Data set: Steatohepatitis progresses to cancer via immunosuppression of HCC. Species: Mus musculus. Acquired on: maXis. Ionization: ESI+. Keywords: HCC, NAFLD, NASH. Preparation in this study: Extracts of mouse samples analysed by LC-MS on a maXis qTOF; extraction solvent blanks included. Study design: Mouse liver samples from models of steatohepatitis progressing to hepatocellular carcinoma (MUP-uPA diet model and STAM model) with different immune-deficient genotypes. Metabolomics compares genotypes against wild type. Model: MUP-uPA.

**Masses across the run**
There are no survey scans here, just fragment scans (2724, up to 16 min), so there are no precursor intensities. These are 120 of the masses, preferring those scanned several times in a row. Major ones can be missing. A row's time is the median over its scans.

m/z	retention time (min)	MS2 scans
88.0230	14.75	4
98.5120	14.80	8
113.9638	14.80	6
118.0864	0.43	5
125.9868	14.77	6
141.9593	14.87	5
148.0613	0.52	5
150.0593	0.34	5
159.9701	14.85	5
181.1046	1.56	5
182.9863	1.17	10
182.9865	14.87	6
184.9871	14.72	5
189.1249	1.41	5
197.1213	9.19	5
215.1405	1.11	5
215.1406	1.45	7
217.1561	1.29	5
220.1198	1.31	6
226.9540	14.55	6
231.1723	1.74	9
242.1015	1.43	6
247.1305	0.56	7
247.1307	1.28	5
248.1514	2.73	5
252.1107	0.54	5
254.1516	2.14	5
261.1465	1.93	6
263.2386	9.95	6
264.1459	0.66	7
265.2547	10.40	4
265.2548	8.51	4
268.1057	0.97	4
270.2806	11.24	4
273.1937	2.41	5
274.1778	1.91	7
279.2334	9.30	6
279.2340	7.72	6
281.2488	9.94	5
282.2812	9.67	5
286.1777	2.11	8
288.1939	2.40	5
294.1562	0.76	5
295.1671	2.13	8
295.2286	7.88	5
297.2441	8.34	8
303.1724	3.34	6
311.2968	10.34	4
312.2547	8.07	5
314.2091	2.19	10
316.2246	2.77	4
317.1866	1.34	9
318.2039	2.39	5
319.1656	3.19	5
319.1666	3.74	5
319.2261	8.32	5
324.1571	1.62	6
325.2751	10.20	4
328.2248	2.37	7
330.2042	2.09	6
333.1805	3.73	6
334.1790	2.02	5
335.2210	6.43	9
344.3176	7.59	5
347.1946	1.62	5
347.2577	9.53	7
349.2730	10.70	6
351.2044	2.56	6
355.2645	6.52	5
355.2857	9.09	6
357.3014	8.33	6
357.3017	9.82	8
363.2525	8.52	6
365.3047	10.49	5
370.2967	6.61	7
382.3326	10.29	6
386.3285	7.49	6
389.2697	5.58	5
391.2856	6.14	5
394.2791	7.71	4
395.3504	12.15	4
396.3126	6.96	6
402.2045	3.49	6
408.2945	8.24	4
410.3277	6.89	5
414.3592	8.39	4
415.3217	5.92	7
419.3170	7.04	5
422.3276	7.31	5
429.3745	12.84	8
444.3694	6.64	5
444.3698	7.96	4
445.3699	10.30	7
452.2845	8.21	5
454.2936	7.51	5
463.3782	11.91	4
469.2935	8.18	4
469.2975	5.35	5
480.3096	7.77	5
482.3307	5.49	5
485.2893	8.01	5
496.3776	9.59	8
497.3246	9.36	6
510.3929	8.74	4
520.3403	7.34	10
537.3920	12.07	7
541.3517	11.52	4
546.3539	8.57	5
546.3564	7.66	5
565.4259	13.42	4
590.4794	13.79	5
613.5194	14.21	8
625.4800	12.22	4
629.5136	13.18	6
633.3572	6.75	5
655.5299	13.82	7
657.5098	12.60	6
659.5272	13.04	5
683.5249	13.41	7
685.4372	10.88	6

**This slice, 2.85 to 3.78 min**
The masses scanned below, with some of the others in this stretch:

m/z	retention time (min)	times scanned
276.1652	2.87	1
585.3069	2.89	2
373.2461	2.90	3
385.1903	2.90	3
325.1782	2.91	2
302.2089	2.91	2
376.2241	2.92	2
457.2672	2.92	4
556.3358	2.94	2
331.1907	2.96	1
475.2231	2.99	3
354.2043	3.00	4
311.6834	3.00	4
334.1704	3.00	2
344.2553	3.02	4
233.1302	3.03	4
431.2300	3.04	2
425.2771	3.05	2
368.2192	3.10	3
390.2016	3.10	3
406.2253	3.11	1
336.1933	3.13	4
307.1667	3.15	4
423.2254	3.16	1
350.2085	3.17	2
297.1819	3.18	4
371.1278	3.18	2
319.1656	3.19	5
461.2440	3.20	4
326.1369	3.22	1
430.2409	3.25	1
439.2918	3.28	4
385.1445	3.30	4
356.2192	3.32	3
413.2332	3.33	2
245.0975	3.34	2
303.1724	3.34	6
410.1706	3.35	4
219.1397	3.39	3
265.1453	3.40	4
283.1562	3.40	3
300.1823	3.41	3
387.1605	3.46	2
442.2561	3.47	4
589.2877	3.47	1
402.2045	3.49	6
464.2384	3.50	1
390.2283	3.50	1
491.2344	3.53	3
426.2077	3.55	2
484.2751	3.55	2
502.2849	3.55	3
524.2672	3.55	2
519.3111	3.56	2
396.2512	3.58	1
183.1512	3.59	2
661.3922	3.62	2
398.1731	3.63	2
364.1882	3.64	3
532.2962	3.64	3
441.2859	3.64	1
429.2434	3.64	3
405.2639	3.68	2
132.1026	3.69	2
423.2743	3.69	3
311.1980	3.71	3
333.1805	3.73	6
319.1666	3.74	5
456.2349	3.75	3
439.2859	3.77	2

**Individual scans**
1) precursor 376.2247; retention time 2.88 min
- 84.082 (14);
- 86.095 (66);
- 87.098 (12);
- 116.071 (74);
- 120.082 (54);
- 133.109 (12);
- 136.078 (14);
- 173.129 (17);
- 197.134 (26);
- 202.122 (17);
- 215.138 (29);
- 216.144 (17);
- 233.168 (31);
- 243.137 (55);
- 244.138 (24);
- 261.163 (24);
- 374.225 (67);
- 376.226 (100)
Ion formula probably C20H30N3O4+. (p = 0.58).
Peak formulas, by exact mass:
  m/z 84.082 C5H10N+
  m/z 86.095 C5H12N+
  m/z 116.071 C5H10NO2+
  m/z 120.082 C8H10N+
  m/z 173.129 C8H17N2O2+
  m/z 197.134 C15H17+
  m/z 202.122 C13H16NO+
  m/z 215.138 C10H19N2O3+
  m/z 233.168 C14H21N2O+
  m/z 261.163 C15H21N2O2+
  m/z 376.226 precursor
Ranked candidates for C20H29N3O4 [M+H]+:
  0.22 Leu-Phe-Pro, CC(C)CC(N)C(=O)NC(Cc1ccccc1)C(=O)N1CCCC1C(=O)O
  0.12 Ile-Phe-Pro, CCC(C)C(N)C(=O)NC(Cc1ccccc1)C(=O)N1CCCC1C(=O)O
  0.06 Phe-Ile-Pro, CCC(C)C(NC(=O)C(N)Cc1ccccc1)C(=O)N1CCCC1C(=O)O
  0.06 Phe-Leu-Pro, CC(C)CC(NC(=O)C(N)Cc1ccccc1)C(=O)N1CCCC1C(=O)O
  0.54 none of these

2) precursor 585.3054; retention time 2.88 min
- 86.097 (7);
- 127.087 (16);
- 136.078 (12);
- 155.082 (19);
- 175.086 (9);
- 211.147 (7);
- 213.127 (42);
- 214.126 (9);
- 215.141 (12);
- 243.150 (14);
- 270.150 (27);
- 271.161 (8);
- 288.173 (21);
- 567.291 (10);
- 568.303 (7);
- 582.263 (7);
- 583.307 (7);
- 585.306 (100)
Mass differences fit H2O to 567.291. Fragments with one fitting formula: 86.097 C5H12N+.

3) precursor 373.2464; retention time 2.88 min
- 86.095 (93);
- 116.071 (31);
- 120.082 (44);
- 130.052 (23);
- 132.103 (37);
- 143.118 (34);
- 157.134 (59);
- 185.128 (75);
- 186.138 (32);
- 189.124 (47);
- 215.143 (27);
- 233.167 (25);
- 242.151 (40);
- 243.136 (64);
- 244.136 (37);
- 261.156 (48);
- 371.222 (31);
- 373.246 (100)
C17H33N4O5+; most likely C17H32N4O5 as [M+H]+. No structure assigned. A better scan would help confirm this. (p = 0.81).
Peak formulas, by exact mass:
  m/z 86.095 C5H12N+
  m/z 116.071 C5H10NO2+
  m/z 120.082 C8H10N+
  m/z 130.052 C5H8NO3+
  m/z 132.103 C6H14NO2+
  m/z 143.118 C7H15N2O+
  m/z 157.134 C8H17N2O+
  m/z 185.128 C9H17N2O2+
  m/z 189.124 C8H17N2O3+
  m/z 215.143 C15H19O+
  m/z 233.167 C14H21N2O+
  m/z 242.151 C11H20N3O3+
  m/z 244.136 C15H18NO2+
  m/z 261.156 C10H21N4O4+
  m/z 373.246 precursor

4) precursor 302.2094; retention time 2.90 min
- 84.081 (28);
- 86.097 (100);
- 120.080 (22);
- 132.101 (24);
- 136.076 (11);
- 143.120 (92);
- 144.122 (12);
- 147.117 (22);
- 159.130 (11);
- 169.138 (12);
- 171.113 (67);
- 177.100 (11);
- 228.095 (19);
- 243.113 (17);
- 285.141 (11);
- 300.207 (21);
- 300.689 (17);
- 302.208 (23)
Ion formula probably C14H28N3O4+. A better scan would help confirm this. (p = 0.78).
Peak formulas, by exact mass:
  m/z 84.081 C5H10N+
  m/z 86.097 C5H12N+
  m/z 120.080 C8H10N+
  m/z 132.101 C6H14NO2+
  m/z 136.076 C8H10NO+
  m/z 143.120 C7H15N2O+
  m/z 147.117 C11H15+
  m/z 171.113 C8H15N2O2+
  m/z 302.208 precursor
Ranked candidates for C14H27N3O4 [M+H]+:
  0.15 Gly-Leu-Leu, CC(C)CC(NC(=O)C(CC(C)C)NC(=O)CN)C(=O)O
  0.08 Gly-Ile-Leu, CCC(C)C(NC(=O)CN)C(=O)NC(CC(C)C)C(=O)O
  0.06 Gly-Leu-Ile, CCC(C)C(NC(=O)C(CC(C)C)NC(=O)CN)C(=O)O
  0.04 Gly-Ile-Ile, CCC(C)C(NC(=O)C(NC(=O)CN)C(C)CC)C(=O)O
  0.04 CC(C)CC(N)C(=O)NCC(=O)NC(CC(C)C)C(=O)O
  0.63 none of these

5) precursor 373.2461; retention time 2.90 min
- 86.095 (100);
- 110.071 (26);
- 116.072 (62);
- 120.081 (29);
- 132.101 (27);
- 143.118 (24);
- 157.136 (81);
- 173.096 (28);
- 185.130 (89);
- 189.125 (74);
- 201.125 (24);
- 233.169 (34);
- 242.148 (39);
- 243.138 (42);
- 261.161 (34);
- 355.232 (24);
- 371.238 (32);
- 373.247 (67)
Ion formula probably C17H33N4O5+. A better scan would help confirm this. (p = 0.74).
Peak formulas, by exact mass:
  m/z 86.095 C5H12N+
  m/z 110.071 C5H8N3+
  m/z 116.072 C5H10NO2+
  m/z 120.081 C8H10N+
  m/z 132.101 C6H14NO2+
  m/z 143.118 C7H15N2O+
  m/z 173.096 C12H13O+
  m/z 185.130 C9H17N2O2+
  m/z 189.125 C8H17N2O3+
  m/z 201.125 C9H17N2O3+
  m/z 242.148 C11H20N3O3+
  m/z 261.161 C15H21N2O2+
  m/z 355.232 C17H31N4O4+ loss of H2O
  m/z 373.247 precursor

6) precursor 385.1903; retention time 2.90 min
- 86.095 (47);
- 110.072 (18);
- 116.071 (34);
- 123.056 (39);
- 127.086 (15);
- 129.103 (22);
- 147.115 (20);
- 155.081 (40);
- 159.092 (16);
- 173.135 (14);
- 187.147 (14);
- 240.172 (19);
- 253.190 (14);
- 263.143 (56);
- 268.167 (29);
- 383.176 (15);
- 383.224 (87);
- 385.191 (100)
Fragments with one fitting formula: 116.071 C5H10NO2+, 86.095 C5H12N+.

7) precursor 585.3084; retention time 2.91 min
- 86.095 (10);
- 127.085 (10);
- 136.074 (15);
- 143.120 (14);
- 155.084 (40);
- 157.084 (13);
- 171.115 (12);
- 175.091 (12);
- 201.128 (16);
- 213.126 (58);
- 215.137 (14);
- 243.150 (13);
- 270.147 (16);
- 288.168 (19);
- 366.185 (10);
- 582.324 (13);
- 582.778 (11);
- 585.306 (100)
Fragments with one fitting formula: 143.120 C7H15N2O+, 86.095 C5H12N+.

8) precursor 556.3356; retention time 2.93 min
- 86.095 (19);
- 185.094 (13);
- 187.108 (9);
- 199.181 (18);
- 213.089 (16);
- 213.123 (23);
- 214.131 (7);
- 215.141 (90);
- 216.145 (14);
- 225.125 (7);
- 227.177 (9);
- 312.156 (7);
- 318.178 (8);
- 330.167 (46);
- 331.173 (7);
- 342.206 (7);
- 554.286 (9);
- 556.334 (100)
C26H46N5O8+; most likely C26H45N5O8 as [M+H]+. No structure assigned. (p = 0.95). Likely class: Polypeptides.
Peak formulas, by exact mass:
  m/z 86.095 C5H12N+
  m/z 187.108 C8H15N2O3+
  m/z 199.181 C11H23N2O+
  m/z 213.123 C10H17N2O3+
  m/z 214.131 C8H16N5O2+
  m/z 215.141 C10H19N2O3+
  m/z 225.125 C11H17N2O3+
  m/z 227.177 C12H23N2O2+
  m/z 318.178 C12H24N5O5+
  m/z 330.167 C14H24N3O6+
  m/z 342.206 C16H28N3O5+
  m/z 556.334 precursor
Ranked candidates for C26H45N5O8 [M+H]+:
  0.07 CCC(C)C(N)C(=O)NC(C(=O)NC(CC(=O)O)C(=O)N1CCCC1C(=O)NC(C(=O)O)C(C)C)C(C)CC (in silico)
  0.04 CCC(C)C(NC(=O)C(N)CC(C)C)C(=O)NC(CC(=O)O)C(=O)N1CCCC1C(=O)NC(C(=O)O)C(C)C (in silico)
  0.03 CC(C)CC(N)C(=O)NC(CC(C)C)C(=O)NC(CC(=O)O)C(=O)N1CCCC1C(=O)NC(C(=O)O)C(C)C (in silico)
  0.86 none of these

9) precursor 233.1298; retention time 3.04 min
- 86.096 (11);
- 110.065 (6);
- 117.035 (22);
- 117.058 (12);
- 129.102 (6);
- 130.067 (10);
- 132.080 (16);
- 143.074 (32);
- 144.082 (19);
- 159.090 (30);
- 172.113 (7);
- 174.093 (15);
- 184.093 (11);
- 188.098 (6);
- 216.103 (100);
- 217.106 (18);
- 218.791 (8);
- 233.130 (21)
The ion is C13H17N2O2+. (p = 1.00). Likely class: Carboxylic acids and derivatives.
Peak formulas, by exact mass:
  m/z 86.096 C5H12N+
  m/z 117.035 C8H5O+
  m/z 129.102 C6H13N2O+
  m/z 132.080 C9H10N+
  m/z 144.082 C10H10N+ loss of C3H7NO2
  m/z 159.090 C10H11N2+ loss of C3H6O2
  m/z 172.113 C12H14N+ loss of CH3NO2
  m/z 174.093 C11H12NO+ loss of C2H5NO
  m/z 216.103 C13H14NO2+ loss of NH3
  m/z 233.130 precursor

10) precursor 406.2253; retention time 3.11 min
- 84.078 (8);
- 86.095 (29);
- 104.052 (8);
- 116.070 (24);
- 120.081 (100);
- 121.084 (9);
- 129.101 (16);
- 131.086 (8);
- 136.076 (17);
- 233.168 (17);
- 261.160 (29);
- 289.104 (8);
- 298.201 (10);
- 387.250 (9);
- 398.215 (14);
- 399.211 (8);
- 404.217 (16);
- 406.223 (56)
Ion formula probably C22H32NO6+. Another ion of the same compound would help confirm this. (p = 0.82).
Peak formulas, by exact mass:
  m/z 86.095 C5H12N+
  m/z 116.070 C5H10NO2+
  m/z 120.081 C8H10N+
  m/z 131.086 C10H11+
  m/z 136.076 C8H10NO+
  m/z 298.201 C16H28NO4+
  m/z 406.223 precursor

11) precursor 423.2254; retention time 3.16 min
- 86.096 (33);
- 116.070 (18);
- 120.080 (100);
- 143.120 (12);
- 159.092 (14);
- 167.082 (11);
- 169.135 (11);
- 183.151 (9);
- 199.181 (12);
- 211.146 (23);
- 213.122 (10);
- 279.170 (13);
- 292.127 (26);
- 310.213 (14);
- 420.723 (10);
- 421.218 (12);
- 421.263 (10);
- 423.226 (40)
C20H31N4O6+; most likely C20H30N4O6 as [M+H]+. No structure assigned. (p = 0.80). Likely class: Polypeptides. A better scan would help confirm this.
Peak formulas, by exact mass:
  m/z 86.096 C5H12N+
  m/z 116.070 C5H10NO2+
  m/z 120.080 C8H10N+
  m/z 143.120 C7H15N2O+
  m/z 159.092 C10H11N2+
  m/z 167.082 C8H11N2O2+
  m/z 169.135 C9H17N2O+
  m/z 183.151 C10H19N2O+
  m/z 199.181 C11H23N2O+
  m/z 292.127 C14H18N3O4+
  m/z 310.213 C16H28N3O3+
  m/z 423.226 precursor
Ranked candidates for C20H30N4O6 [M+H]+:
  0.08 CC(C)CC(NC(=O)CNC(=O)C(Cc1ccccc1)NC(=O)C(N)CO)C(=O)O (in silico)
  0.05 CCC(C)C(NC(=O)CNC(=O)C(Cc1ccccc1)NC(=O)C(N)CO)C(=O)O (in silico)
  0.87 none of these

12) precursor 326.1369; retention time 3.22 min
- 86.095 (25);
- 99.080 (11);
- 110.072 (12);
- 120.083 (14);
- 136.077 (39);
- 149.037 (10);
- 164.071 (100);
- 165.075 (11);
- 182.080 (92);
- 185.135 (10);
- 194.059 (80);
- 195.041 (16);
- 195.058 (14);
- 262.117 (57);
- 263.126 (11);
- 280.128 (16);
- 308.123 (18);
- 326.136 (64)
Tentative formulas, best first: C14H20N3O6+, score 0.70. If right, neutral C14H19N3O6, [M+H]+. Assuming C14H20N3O6+: assigned product ions: 308.123 C14H18N3O5+, 280.128 C13H18N3O4+, 195.058 C12H7N2O+, 195.041 C8H7N2O4+, 194.059 C13H8NO+, 182.080 C9H12NO3+, 164.071 C9H10NO2+, 149.037 C7H5N2O2+, 136.077 C8H10NO+, 120.083 C8H10N+, 110.072 C5H8N3+, 99.080 C6H11O+, 86.095 C5H12N+. Mass differences fit CH2O2 to 280.128.

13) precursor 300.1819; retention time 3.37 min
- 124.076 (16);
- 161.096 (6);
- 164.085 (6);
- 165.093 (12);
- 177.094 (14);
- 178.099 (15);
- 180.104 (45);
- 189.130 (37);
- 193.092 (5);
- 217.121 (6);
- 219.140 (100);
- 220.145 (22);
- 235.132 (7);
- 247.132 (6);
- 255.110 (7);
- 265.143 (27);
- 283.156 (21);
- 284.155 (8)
The ion is C15H26NO5+. (p = 1.00).
Peak formulas, by exact mass:
  m/z 161.096 C11H13O+
  m/z 165.093 C10H13O2+
  m/z 180.104 C10H14NO2+
  m/z 189.130 C13H17O+
  m/z 217.121 C14H17O2+
  m/z 219.140 C14H19O2+
  m/z 235.132 C14H19O3+
  m/z 247.132 C15H19O3+ loss of 2 H2O + NH3
  m/z 265.143 C15H21O4+ loss of H2O + NH3
  m/z 283.156 C15H23O5+ loss of NH3

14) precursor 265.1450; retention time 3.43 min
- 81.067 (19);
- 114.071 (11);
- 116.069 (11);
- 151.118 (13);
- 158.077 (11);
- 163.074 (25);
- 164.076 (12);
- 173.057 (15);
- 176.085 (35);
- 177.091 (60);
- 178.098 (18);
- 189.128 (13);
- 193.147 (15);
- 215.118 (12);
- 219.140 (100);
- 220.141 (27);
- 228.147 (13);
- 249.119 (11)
C15H21O4+; most likely C15H20O4 as [M+H]+. No structure assigned. (p = 0.78).
Peak formulas, by exact mass:
  m/z 177.091 C11H13O2+ loss of C4H8O2
  m/z 189.128 C13H17O+ loss of C2H4O3
  m/z 219.140 C14H19O2+ loss of CH2O2

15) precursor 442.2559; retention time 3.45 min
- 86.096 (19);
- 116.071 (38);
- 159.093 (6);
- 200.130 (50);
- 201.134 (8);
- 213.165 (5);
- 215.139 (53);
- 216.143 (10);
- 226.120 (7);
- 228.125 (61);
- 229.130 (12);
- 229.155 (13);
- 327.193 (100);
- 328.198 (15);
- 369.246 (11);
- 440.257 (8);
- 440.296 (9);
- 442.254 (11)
Tentatively COC(=O)CCC(=O)NC(CC(C)C)C(=O)NC(C(=O)N1CCCC1C(=O)O)C(C)C or a related isomer (C21H35N3O7, [M+H]+). (p = 0.52). Likely class: Carboxylic acids and derivatives.
Peak formulas, by exact mass:
  m/z 86.096 C5H12N+
  m/z 116.071 C5H10NO2+
  m/z 159.093 C10H11N2+
  m/z 200.130 C10H18NO3+
  m/z 213.165 C16H21+
  m/z 215.139 C10H19N2O3+
  m/z 226.120 C10H16N3O3+
  m/z 228.125 C11H18NO4+
  m/z 229.155 C11H21N2O3+
  m/z 327.193 C16H27N2O5+
  m/z 442.254 precursor
Ranked candidates for C21H35N3O7 [M+H]+:
  0.11 COC(=O)CCC(=O)NC(CC(C)C)C(=O)NC(C(=O)N1CCCC1C(=O)O)C(C)C
  0.03 CC(C)CC(NC(=O)CCCC(=O)O)C(=O)NC(C(=O)N1CCCC1C(=O)O)C(C)C (in silico)
  0.86 none of these

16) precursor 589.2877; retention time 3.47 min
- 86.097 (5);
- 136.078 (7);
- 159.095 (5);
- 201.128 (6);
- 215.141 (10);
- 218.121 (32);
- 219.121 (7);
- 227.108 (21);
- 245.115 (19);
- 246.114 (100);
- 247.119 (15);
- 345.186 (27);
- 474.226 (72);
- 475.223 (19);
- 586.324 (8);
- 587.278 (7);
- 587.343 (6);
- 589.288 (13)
C29H41N4O9+; most likely C29H40N4O9 as [M+H]+. No structure assigned. (p = 0.90).
Peak formulas, by exact mass:
  m/z 86.097 C5H12N+
  m/z 136.078 C8H10NO+
  m/z 201.128 C14H17O+
  m/z 215.141 C10H19N2O3+
  m/z 218.121 C13H16NO2+
  m/z 227.108 C15H15O2+
  m/z 245.115 C10H17N2O5+
  m/z 246.114 C14H16NO3+
  m/z 474.226 C24H32N3O7+
  m/z 589.288 precursor

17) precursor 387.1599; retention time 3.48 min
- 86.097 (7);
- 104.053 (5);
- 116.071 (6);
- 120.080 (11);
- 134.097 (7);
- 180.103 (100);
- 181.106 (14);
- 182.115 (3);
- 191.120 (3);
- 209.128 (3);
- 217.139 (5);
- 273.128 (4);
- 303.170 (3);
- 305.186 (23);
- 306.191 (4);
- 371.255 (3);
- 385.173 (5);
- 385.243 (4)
Tentative formulas, best first: C17H27N2O6S+, score 0.11. Fragments with one fitting formula: 116.071 C5H10NO2+, 86.097 C5H12N+.

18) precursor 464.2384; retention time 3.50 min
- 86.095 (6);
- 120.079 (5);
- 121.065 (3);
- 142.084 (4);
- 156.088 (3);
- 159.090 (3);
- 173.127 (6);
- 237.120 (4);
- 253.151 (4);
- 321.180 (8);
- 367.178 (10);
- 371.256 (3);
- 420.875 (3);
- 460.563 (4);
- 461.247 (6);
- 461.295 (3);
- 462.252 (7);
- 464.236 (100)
Elutes with scan 15, and the two masses fit one molecule, C21H35N3O7, as [M+H]+ there and [M+Na]+ here. Tentatively COC(=O)CCC(=O)NC(CC(C)C)C(=O)NC(C(=O)N1CCCC1C(=O)O)C(C)C or a related isomer (C21H35N3O7, [M+Na]+). (p = 0.51). Likely class: Carboxylic acids and derivatives. Another ion of the same compound would help confirm this.
Peak formulas, by exact mass:
  m/z 86.095 C5H12N+
  m/z 121.065 C8H9O+
  m/z 142.084 C5H13NNaO2+
  m/z 159.090 C8H12N2Na+
  m/z 173.127 C8H17N2O2+
  m/z 237.120 C10H18N2NaO3+
  m/z 253.151 C11H22N2NaO3+
  m/z 371.256 C19H35N2O5+ loss of C2NNaO2
  m/z 464.236 precursor

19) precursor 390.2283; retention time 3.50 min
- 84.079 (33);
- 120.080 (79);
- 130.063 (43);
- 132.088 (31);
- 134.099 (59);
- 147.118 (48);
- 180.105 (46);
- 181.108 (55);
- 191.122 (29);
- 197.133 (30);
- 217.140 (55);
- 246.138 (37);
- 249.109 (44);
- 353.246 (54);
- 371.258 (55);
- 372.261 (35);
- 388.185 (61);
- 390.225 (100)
Not annotated.

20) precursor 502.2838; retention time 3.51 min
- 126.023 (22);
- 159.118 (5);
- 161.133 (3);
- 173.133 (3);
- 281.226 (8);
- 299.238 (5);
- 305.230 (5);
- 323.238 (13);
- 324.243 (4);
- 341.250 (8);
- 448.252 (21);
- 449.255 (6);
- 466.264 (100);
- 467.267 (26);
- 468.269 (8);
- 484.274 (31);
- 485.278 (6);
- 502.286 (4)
The ion is C25H44NO7S+. (p = 1.00). Likely class: Steroids and steroid derivatives.
Peak formulas, by exact mass:
  m/z 126.023 C2H8NO3S+
  m/z 159.118 C12H15+
  m/z 448.252 C25H38NO4S+ loss of 3 H2O
  m/z 466.264 C25H40NO5S+ loss of 2 H2O
  m/z 484.274 C25H42NO6S+ loss of H2O
  m/z 502.286 precursor

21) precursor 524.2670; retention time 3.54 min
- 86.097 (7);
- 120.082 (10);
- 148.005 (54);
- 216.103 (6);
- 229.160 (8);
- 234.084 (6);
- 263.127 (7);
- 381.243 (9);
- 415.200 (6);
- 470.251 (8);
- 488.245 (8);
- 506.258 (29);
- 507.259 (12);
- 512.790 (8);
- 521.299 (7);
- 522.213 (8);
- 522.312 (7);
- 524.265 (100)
Ion formula probably C25H43NNaO7S+. (p = 0.78).
Peak formulas, by exact mass:
  m/z 86.097 C5H12N+
  m/z 120.082 C8H10N+
  m/z 506.258 C25H41NNaO6S+ loss of H2O
  m/z 524.265 precursor

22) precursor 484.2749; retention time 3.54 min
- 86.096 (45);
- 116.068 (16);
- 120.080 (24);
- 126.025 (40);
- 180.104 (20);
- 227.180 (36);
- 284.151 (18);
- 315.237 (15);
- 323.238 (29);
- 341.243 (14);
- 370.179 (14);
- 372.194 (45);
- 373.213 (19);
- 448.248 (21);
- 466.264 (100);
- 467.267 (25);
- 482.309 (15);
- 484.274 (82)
Ion formula probably C25H42NO6S+. (p = 0.58). Likely class: Steroids and steroid derivatives.
Peak formulas, by exact mass:
  m/z 86.096 C5H12N+
  m/z 120.080 C8H10N+
  m/z 180.104 C10H14NO2+
  m/z 227.180 C17H23+
  m/z 448.248 C25H38NO4S+ loss of 2 H2O
  m/z 466.264 C25H40NO5S+ loss of H2O
  m/z 484.274 precursor

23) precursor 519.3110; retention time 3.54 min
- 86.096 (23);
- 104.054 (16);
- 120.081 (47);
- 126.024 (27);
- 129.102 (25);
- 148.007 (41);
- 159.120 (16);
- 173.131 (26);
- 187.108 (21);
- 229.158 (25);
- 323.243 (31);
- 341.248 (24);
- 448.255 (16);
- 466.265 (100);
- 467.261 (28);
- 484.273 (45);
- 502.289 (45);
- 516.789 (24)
Tentatively CC(CC(=O)NCCS(=O)(=O)O)C1CCC2C3C(O)CC4CC(O)CCC4(C)C3CC(O)C12C or a related isomer (C25H43NO7S, [M+NH4]+). (p = 0.58).
Peak formulas, by exact mass:
  m/z 86.096 C5H12N+
  m/z 104.054 C4H10NS+
  m/z 120.081 C8H10N+
  m/z 126.024 C2H8NO3S+
  m/z 129.102 C6H13N2O+
  m/z 148.007 C4H6NO3S+
  m/z 159.120 C9H19S+
  m/z 173.131 C13H17+
  m/z 187.108 C8H15N2O3+
  m/z 448.255 C25H38NO4S+
  m/z 466.265 C25H40NO5S+ loss of 2 H2O + NH3
  m/z 467.261 C24H39N2O5S+
  m/z 484.273 C25H42NO6S+ loss of H2O + NH3
  m/z 502.289 C25H44NO7S+ loss of NH3
Ranked candidates for C25H43NO7S [M+NH4]+:
  0.45 CC(CC(=O)NCCS(=O)(=O)O)C1CCC2C3C(O)CC4CC(O)CCC4(C)C3CC(O)C12C
  0.55 none of these

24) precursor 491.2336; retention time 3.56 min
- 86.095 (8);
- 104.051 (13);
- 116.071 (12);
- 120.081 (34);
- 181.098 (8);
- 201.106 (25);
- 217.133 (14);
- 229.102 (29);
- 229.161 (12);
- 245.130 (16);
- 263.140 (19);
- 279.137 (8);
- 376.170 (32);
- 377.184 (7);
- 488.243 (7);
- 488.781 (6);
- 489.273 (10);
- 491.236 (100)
C24H35N4O5S+; most likely C24H34N4O5S as [M+H]+. No structure assigned. (p = 0.89). Likely class: Polypeptides.
Peak formulas, by exact mass:
  m/z 116.071 C5H10NO2+
  m/z 120.081 C8H10N+
  m/z 181.098 C9H13N2O2+
  m/z 201.106 C9H17N2OS+
  m/z 217.133 C13H17N2O+
  m/z 263.140 C14H19N2O3+
  m/z 491.236 precursor
Ranked candidates for C24H34N4O5S [M+H]+:
  0.22 CSCCC(N)C(=O)N1CCCC1C(=O)NC(Cc1ccccc1)C(=O)N1CCCC1C(=O)O (in silico)
  0.78 none of these

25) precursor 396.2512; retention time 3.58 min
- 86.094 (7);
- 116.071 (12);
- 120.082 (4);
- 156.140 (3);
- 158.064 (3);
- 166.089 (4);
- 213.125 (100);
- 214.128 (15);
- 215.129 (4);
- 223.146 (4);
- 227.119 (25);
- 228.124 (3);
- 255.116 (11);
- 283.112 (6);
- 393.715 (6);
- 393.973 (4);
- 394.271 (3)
C20H34N3O5+; most likely C20H33N3O5 as [M+H]+. No structure assigned. (p = 0.92). Likely class: Polypeptides.
Peak formulas, by exact mass:
  m/z 116.071 C5H10NO2+
  m/z 120.082 C8H10N+
  m/z 213.125 C10H17N2O3+
Ranked candidates for C20H33N3O5 [M+H]+:
  0.16 CCCC(=O)NC(C(=O)N1CCCC1C(=O)N1CCCC1C(=O)O)C(C)CC (in silico)
  0.84 none of these

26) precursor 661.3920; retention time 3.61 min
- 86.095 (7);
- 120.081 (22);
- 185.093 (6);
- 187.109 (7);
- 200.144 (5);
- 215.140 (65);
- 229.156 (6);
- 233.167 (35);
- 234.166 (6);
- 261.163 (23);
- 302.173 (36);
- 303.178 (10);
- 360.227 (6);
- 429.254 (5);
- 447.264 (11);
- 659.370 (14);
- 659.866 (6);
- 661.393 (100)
C33H53N6O8+; most likely C33H52N6O8 as [M+H]+. No structure assigned. (p = 0.93). Likely class: Polypeptides.
Peak formulas, by exact mass:
  m/z 86.095 C5H12N+
  m/z 120.081 C8H10N+
  m/z 185.093 C8H13N2O3+
  m/z 187.109 C8H15N2O3+
  m/z 200.144 C14H18N+
  m/z 215.140 C10H19N2O3+
  m/z 229.156 C11H21N2O3+
  m/z 233.167 C14H21N2O+
  m/z 447.264 C23H35N4O5+
  m/z 661.393 precursor
Ranked candidates for C33H52N6O8 [M+H]+:
  0.09 CC(C)CC(NC(=O)C(N)Cc1ccccc1)C(=O)NC(C(=O)NC(CO)C(=O)N1CCCC1C(=O)NC(C(=O)O)C(C)C)C(C)C (in silico)
  0.05 CCC(C)C(NC(=O)C(N)Cc1ccccc1)C(=O)NC(C(=O)NC(CO)C(=O)N1CCCC1C(=O)NC(C(=O)O)C(C)C)C(C)C (in silico)
  0.86 none of these

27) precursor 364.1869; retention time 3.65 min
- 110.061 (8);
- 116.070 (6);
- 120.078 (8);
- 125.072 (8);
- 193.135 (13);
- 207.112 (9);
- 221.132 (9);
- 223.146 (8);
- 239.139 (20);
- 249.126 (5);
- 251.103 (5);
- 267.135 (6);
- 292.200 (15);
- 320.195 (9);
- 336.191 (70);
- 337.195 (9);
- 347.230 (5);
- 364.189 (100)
The ion is C18H26N3O5+. (p = 0.92).
Peak formulas, by exact mass:
  m/z 110.061 C6H8NO+
  m/z 116.070 C5H10NO2+
  m/z 120.078 C3H10N3O2+
  m/z 125.072 C6H9N2O+
  m/z 193.135 C11H17N2O+
  m/z 207.112 C11H15N2O2+
  m/z 221.132 C17H17+
  m/z 239.139 C12H19N2O3+
  m/z 249.126 C13H17N2O3+
  m/z 251.103 C12H15N2O4+
  m/z 267.135 C13H19N2O4+ loss of C5H7NO
  m/z 292.200 C16H26N3O2+ loss of C2O3
  m/z 320.195 C17H26N3O3+ loss of CO2
  m/z 336.191 C17H26N3O4+ loss of CO
  m/z 364.189 precursor

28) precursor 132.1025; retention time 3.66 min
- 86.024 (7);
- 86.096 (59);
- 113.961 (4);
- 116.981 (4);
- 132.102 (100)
C6H14NO2+; most likely C6H13NO2 as [M+H]+. No structure assigned. (p = 0.94). Likely class: Carboxylic acids and derivatives.
Peak formulas, by exact mass:
  m/z 86.096 C5H12N+ loss of CH2O2
  m/z 132.102 precursor
Ranked candidates for C6H13NO2 [M+H]+:
  0.27 Isoleucine, CCC(C)C(N)C(=O)O
  0.05 Leucine, CC(C)CC(N)C(=O)O
  0.68 none of these

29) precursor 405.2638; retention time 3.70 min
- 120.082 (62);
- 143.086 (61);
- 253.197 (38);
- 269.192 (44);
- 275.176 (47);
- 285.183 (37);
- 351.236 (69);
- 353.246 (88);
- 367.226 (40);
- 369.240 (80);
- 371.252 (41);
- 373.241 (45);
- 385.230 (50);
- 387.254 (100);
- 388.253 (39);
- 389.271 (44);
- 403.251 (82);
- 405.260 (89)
The ion is best explained as C24H37O5+.
Peak formulas, by exact mass:
  m/z 143.086 C11H11+
  m/z 253.197 C19H25+
  m/z 269.192 C19H25O+
  m/z 285.183 C19H25O2+
  m/z 351.236 C24H31O2+ loss of 3 H2O
  m/z 369.240 C24H33O3+ loss of 2 H2O
  m/z 373.241 C23H33O4+ loss of CH4O
  m/z 387.254 C24H35O4+ loss of H2O
  m/z 405.260 precursor

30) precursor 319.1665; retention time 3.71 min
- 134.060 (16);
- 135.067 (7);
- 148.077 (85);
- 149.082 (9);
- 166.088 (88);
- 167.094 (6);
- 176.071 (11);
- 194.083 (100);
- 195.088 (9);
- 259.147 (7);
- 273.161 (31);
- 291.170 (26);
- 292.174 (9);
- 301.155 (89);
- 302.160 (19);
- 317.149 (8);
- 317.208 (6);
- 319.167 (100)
C17H23N2O4+; most likely C17H22N2O4 as [M+H]+. No structure assigned. (p = 0.95).
Peak formulas, by exact mass:
  m/z 134.060 C8H8NO+
  m/z 135.067 C5H11O4+
  m/z 148.077 C9H10NO+
  m/z 166.088 C9H12NO2+
  m/z 176.071 C10H10NO2+
  m/z 194.083 C10H12NO3+
  m/z 259.147 C15H19N2O2+ loss of C2H4O2
  m/z 273.161 C16H21N2O2+ loss of CH2O2
  m/z 291.170 C16H23N2O3+ loss of CO
  m/z 301.155 C17H21N2O3+ loss of H2O
  m/z 319.167 precursor

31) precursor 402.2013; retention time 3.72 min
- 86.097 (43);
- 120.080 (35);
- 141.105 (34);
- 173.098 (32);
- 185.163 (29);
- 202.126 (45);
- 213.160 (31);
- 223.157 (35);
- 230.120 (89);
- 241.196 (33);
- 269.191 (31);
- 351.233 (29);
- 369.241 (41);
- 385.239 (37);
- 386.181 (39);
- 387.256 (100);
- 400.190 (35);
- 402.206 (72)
Fragments with one fitting formula: 141.105 C7H13N2O+, 86.097 C5H12N+.

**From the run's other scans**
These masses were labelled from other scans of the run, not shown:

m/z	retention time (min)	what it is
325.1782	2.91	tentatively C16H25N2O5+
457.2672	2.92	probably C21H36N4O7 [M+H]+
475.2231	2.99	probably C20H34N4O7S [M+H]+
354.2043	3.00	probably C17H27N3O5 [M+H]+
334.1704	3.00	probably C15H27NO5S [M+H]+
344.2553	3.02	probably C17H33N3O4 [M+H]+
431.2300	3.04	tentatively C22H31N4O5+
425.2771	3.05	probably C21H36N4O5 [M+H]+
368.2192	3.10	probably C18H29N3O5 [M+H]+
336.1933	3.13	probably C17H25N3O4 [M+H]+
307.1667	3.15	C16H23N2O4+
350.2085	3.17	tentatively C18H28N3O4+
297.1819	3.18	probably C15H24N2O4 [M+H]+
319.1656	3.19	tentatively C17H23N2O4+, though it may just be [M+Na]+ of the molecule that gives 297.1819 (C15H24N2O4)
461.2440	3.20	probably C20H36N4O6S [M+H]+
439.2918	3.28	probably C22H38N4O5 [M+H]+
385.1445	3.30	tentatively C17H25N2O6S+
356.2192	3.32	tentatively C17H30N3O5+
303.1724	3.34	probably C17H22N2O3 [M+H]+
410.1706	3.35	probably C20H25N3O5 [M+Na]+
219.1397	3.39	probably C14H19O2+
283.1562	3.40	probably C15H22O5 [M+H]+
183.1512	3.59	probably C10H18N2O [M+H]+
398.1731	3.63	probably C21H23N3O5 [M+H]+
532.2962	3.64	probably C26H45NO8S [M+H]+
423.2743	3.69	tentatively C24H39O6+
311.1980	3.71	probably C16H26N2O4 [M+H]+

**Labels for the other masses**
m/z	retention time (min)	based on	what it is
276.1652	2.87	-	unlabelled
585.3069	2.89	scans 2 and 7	unlabelled
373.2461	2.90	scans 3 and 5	probably C17H32N4O5 [M+H]+
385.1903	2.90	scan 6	unlabelled
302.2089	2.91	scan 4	tentatively C14H28N3O4+
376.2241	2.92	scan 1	tentatively C20H30N3O4+
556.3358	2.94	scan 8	probably C26H45N5O8 [M+H]+
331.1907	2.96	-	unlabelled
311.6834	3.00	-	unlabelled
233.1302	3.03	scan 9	C13H17N2O2+
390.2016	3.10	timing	probably [M+Na]+ of the molecule that gives 368.2192 (C18H29N3O5)
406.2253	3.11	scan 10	tentatively C22H32NO6+
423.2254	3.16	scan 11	probably C20H30N4O6 [M+H]+
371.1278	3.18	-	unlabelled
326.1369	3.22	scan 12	unlabelled
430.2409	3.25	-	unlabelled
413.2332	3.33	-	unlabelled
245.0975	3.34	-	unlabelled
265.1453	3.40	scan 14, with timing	probably [M+H-H2O]+ of the molecule that gives 283.1562 (C15H22O5)
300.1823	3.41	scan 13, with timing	probably [M+NH4]+ of the molecule that gives 283.1562 (C15H22O5)
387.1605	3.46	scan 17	unlabelled
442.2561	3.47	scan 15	tentatively COC(=O)CCC(=O)NC(CC(C)C)C(=O)NC(C(=O)N1CCCC1C(=O)O)C(C)C or an isomer, C21H35N3O7 [M+H]+
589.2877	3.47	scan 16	probably C29H40N4O9 [M+H]+
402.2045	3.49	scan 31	unlabelled
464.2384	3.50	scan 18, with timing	probably [M+Na]+ of the molecule that gives 442.2561 (C21H35N3O7)
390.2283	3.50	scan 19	unlabelled
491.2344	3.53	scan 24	probably C24H34N4O5S [M+H]+
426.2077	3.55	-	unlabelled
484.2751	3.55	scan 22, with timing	probably [M+H-H2O]+ of the molecule that gives 519.3111 (C25H43NO7S)
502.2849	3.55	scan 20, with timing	probably [M+H]+ of the molecule that gives 519.3111 (C25H43NO7S)
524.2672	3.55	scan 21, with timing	probably [M+Na]+ of the molecule that gives 519.3111 (C25H43NO7S)
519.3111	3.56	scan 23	tentatively CC(CC(=O)NCCS(=O)(=O)O)C1CCC2C3C(O)CC4CC(O)CCC4(C)C3CC(O)C12C or an isomer, C25H43NO7S [M+NH4]+
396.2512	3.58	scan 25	probably C20H33N3O5 [M+H]+
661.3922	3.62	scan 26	probably C33H52N6O8 [M+H]+
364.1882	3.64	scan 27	C18H26N3O5+
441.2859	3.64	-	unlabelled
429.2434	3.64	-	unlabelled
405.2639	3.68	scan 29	C24H37O5+
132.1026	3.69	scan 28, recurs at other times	probably C6H13NO2 [M+H]+ (perhaps background, or a peak's tail)
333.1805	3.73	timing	probably [M+Na]+ of the molecule that gives 311.1980 (C16H26N2O4)
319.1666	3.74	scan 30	probably C17H22N2O4 [M+H]+
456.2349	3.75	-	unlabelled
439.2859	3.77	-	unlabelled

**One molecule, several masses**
- At 3.10 min, 2 masses probably come from one molecule, C18H29N3O5: 368.2192 [M+H]+ and 390.2016 [M+Na]+.
- At 3.40 min, 3 masses probably come from one molecule, C15H22O5: 283.1562 [M+H]+, 300.1823 [M+NH4]+ and 265.1453 [M+H-H2O]+.
- At 3.47 min, 2 masses probably come from one molecule, tentatively COC(=O)CCC(=O)NC(CC(C)C)C(=O)NC(C(=O)N1CCCC1C(=O)O)C(C)C or an isomer (C21H35N3O7): 442.2561 [M+H]+ and 464.2384 [M+Na]+.
- At 3.56 min, 4 masses probably come from one molecule, tentatively CC(CC(=O)NCCS(=O)(=O)O)C1CCC2C3C(O)CC4CC(O)CCC4(C)C3CC(O)C12C or an isomer (C25H43NO7S): 519.3111 [M+NH4]+, 502.2849 [M+H]+, 524.2672 [M+Na]+ and 484.2751 [M+H-H2O]+.
- At 3.71 min, 2 masses probably come from one molecule, C16H26N2O4: 311.1980 [M+H]+ and 333.1805 [M+Na]+.